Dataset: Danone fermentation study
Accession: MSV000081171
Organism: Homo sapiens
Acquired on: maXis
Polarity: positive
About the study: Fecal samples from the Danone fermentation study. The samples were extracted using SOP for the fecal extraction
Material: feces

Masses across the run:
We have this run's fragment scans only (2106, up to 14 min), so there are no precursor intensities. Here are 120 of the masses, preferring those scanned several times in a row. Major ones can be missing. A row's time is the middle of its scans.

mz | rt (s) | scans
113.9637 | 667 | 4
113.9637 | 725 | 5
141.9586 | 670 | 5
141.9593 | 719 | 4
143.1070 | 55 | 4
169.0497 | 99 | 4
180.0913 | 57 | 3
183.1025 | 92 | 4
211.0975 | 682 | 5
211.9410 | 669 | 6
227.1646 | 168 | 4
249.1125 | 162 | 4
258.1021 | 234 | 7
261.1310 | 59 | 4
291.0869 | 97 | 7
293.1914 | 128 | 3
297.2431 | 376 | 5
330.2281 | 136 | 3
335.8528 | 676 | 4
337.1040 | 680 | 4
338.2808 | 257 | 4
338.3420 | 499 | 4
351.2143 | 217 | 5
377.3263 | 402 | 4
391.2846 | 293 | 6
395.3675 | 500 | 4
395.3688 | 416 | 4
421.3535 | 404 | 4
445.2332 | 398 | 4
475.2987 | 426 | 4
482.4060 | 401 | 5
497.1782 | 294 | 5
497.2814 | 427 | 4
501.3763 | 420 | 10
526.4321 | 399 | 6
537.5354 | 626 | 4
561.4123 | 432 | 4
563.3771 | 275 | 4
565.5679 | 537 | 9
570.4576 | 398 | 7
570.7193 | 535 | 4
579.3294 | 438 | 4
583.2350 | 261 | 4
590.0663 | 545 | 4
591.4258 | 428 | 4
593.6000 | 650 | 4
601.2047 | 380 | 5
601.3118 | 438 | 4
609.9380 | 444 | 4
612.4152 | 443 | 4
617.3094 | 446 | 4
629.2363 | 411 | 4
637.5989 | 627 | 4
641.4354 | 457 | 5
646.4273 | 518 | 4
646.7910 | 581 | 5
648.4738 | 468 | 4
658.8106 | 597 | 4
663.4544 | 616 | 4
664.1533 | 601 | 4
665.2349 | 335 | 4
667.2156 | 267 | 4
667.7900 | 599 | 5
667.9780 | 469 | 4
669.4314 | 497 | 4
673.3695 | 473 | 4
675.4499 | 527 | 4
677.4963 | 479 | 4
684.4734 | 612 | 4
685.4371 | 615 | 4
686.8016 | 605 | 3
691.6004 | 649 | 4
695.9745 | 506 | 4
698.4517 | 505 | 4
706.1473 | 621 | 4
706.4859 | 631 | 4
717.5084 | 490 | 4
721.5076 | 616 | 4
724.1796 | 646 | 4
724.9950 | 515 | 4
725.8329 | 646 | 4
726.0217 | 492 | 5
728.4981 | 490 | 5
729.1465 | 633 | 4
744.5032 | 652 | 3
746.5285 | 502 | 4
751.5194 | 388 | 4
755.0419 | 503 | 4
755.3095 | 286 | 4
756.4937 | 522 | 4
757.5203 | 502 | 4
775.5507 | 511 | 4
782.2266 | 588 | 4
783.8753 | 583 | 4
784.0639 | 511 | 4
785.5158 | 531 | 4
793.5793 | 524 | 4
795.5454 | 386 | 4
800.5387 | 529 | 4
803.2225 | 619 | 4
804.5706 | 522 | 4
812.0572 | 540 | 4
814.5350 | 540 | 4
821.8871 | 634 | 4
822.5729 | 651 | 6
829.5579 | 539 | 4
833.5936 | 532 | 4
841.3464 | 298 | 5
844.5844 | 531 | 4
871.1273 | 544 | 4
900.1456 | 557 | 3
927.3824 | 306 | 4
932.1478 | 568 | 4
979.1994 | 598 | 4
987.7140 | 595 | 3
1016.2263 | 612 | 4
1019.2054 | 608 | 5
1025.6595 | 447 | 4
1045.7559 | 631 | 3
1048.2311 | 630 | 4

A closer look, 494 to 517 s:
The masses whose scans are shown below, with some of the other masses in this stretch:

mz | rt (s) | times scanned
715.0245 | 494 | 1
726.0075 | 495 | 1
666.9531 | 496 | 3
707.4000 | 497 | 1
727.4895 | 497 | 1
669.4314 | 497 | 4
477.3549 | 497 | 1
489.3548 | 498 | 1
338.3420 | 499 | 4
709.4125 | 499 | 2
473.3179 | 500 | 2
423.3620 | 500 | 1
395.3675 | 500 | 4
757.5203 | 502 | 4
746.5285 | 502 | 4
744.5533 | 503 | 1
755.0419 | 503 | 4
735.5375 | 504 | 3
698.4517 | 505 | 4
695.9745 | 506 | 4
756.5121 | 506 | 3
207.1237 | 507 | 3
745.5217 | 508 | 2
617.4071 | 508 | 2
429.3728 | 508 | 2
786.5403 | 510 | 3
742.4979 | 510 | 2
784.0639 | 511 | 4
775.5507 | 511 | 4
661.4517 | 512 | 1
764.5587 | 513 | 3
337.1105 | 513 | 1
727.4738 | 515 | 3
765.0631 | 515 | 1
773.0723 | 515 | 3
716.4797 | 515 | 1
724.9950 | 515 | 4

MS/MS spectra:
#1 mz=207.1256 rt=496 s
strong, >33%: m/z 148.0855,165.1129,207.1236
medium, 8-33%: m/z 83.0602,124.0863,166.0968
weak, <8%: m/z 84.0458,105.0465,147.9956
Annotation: Likely formula C10H14N4O ([M+H]+, ion C10H15N4O+). Confidence 0.81.
Peak assignments: 207.1236 C10H15N4O+ (precursor) | 166.0968 C8H12N3O+ loss of C2H3N | 165.1129 C8H13N4+ loss of C2H2O | 124.0863 C6H10N3+ loss of C4H5NO | 83.0602 C4H7N2+

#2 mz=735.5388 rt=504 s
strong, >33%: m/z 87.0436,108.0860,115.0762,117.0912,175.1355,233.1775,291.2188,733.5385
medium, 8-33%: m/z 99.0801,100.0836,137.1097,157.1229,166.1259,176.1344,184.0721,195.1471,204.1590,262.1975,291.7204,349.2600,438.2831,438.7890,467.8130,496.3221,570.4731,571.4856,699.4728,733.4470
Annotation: Fragments with one fitting formula: 157.1229 C9H17O2+, 117.0912 C6H13O2+, 87.0436 C4H7O2+. No formula scored well. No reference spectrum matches.

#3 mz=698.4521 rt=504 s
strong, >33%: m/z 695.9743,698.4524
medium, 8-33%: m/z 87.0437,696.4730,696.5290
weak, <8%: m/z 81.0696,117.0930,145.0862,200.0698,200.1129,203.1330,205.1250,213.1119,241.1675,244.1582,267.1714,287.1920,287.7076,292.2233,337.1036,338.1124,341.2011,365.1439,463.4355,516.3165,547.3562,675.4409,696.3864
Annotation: Fragments with one fitting formula: 145.0862 C7H13O3+, 87.0437 C4H7O2+, 81.0696 C6H9+. No formula scored well. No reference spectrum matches.

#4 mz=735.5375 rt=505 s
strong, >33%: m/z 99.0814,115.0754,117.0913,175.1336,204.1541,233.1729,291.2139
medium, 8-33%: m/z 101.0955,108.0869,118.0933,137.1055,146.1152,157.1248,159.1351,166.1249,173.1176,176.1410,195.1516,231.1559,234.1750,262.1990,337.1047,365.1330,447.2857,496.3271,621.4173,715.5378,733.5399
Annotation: Fragments with one fitting formula: 173.1176 C9H17O3+, 117.0913 C6H13O2+, 115.0754 C6H11O2+. No formula scored well. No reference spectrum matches.

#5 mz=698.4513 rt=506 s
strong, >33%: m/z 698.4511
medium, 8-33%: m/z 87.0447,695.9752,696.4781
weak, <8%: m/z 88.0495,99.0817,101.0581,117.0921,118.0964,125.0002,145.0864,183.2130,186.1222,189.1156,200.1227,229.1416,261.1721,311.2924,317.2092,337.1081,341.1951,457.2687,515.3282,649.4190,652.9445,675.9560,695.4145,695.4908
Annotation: Fragments with one fitting formula: 145.0864 C7H13O3+, 87.0447 C4H7O2+. No formula scored well. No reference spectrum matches.

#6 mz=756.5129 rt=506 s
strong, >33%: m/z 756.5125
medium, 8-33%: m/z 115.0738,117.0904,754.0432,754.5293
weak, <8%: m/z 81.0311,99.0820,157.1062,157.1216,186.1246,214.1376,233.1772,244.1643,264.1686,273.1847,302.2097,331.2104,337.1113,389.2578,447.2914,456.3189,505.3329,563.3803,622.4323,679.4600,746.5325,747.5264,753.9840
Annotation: Tentative composition C41H75NO9P+. A better scan would help confirm this.

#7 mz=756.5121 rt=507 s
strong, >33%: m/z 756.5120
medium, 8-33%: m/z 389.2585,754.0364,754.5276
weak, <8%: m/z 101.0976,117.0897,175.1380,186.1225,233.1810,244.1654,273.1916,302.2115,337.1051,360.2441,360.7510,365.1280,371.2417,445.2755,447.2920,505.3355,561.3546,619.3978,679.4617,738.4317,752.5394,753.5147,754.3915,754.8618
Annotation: Tentative composition C41H75NO9P+. A better scan would help confirm this.

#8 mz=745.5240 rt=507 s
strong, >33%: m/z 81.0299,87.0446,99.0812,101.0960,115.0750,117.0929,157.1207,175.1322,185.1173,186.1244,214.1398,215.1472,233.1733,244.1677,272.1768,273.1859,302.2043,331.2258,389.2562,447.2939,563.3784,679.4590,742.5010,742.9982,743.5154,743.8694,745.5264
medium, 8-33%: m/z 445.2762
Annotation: Fragments with one fitting formula: 99.0812 C6H11O+, 87.0446 C4H7O2+. No formula scored well. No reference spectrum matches.

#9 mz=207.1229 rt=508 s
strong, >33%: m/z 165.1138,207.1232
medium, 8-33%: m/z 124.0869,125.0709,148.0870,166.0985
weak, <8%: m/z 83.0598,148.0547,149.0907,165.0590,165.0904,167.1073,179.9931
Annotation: Composition C10H15N4O+; not identified further. Confidence 0.92.
Peak assignments: 207.1232 C10H15N4O+ (precursor) | 165.1138 C8H13N4+ loss of C2H2O | 148.0870 C8H10N3+ loss of C2H5NO | 125.0709 C6H9N2O+ loss of C4H6N2 | 124.0869 C6H10N3+ loss of C4H5NO | 83.0598 C4H7N2+

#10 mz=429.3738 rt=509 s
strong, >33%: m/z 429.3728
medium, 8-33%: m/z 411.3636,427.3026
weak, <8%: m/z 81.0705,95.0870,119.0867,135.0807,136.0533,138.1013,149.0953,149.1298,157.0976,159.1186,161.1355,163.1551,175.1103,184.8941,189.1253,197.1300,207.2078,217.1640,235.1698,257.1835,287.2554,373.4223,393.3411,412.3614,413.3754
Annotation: Tentative composition C29H49O2+.

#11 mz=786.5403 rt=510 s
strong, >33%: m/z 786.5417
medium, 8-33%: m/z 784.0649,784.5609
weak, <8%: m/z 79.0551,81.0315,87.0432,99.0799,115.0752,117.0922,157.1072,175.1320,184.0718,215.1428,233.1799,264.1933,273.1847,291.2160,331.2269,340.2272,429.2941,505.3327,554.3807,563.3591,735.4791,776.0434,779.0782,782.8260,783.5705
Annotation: Tentative composition C46H77NO7P+. A better scan would help confirm this.

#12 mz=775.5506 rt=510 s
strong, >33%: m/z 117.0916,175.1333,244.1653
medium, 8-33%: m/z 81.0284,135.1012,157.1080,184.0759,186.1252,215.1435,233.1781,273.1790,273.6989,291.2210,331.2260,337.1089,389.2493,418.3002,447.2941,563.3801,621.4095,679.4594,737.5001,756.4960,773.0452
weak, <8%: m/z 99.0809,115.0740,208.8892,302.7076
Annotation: Fragments with one fitting formula: 157.1080 C6H13N4O+, 135.1012 C6H15O3+, 117.0916 C6H13O2+, 99.0809 C6H11O+. No formula scored well. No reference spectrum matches.

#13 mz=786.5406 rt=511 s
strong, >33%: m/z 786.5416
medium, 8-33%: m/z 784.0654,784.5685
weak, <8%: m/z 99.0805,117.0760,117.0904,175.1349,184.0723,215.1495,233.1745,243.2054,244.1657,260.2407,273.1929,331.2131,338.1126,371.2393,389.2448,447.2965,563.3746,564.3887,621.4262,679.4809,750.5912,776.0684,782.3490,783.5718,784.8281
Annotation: Tentative composition C46H77NO7P+. A better scan would help confirm this.

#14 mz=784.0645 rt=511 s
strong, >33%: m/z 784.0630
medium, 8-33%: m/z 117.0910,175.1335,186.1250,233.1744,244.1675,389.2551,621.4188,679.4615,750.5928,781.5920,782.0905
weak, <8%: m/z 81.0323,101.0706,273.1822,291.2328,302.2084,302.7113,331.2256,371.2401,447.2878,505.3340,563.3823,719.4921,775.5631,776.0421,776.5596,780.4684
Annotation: Fragments with one fitting formula: 117.0910 C6H13O2+, 101.0706 C4H9N2O+. No formula scored well. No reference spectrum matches.

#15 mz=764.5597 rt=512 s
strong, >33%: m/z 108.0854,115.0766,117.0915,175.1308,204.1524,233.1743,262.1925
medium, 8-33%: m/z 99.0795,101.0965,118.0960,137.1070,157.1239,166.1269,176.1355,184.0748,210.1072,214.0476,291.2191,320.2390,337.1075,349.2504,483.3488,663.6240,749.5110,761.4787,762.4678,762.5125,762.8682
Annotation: Tentative composition C44H79NO7P+. A better scan would help confirm this.

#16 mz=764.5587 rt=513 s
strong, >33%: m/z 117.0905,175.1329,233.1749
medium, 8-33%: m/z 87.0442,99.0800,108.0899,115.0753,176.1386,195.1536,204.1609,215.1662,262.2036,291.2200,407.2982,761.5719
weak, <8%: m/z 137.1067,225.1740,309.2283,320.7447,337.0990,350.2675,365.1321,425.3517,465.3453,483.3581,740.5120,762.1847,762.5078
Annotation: Tentatively the lipid PC O-36:6 (C44H78NO7P, [M+H]+). A better scan would help confirm this. Confidence 0.69.
Peak assignments: 483.3581 C28H52O4P+ | 350.2675 C21H36NO3+ | 291.2200 C18H29NO2+• | 233.1749 C12H25O4+ | 175.1329 C9H19O3+ | 117.0905 C6H13O2+ | 115.0753 C6H11O2+ | 99.0800 C6H11O+ | 87.0442 C4H7O2+

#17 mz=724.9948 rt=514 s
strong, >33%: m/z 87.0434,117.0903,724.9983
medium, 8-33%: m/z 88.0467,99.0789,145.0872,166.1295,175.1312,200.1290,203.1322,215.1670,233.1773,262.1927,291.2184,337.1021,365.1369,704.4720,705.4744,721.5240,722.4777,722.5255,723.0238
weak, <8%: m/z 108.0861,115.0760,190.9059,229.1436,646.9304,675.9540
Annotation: Fragments with one fitting formula: 115.0760 C6H11O2+, 87.0434 C4H7O2+. No formula scored well. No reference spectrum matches.

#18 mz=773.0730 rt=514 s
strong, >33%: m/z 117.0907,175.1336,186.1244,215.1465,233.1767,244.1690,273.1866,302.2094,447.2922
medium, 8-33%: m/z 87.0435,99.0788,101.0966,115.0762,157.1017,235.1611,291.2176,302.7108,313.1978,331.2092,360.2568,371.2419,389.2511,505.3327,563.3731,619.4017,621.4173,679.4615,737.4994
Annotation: Fragments with one fitting formula: 157.1017 C12H13+, 101.0966 C6H13O+, 87.0435 C4H7O2+. No formula scored well. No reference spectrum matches.

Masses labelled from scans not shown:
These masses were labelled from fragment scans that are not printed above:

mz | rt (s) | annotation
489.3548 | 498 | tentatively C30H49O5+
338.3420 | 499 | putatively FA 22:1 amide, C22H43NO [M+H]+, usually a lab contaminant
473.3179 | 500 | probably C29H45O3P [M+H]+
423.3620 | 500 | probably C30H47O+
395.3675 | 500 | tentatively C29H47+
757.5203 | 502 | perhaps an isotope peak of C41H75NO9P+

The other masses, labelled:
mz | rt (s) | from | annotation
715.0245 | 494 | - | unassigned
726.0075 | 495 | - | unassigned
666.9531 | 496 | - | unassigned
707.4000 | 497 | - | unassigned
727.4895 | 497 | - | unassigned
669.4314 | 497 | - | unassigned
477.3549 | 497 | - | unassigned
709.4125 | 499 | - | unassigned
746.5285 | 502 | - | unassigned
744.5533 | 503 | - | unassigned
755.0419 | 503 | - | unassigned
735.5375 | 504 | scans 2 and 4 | unassigned
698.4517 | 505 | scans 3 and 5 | unassigned
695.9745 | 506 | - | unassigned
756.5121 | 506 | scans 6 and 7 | tentatively C41H75NO9P+
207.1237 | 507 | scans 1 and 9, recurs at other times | probably C10H14N4O [M+H]+ (perhaps background, or a peak's tail)
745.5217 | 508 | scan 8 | unassigned
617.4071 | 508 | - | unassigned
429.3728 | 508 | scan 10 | tentatively C29H49O2+
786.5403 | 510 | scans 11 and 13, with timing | tentatively C46H77NO7P+, though it may just be [M+Na]+ of the molecule that gives 764.5587 (tentatively PC O-36:6)
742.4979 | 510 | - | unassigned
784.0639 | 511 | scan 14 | unassigned
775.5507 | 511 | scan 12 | unassigned
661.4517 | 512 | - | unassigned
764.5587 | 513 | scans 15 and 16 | tentatively PC O-36:6, C44H78NO7P [M+H]+
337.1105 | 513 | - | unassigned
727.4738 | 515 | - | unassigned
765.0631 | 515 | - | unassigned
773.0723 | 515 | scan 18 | unassigned
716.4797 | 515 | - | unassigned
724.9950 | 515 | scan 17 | unassigned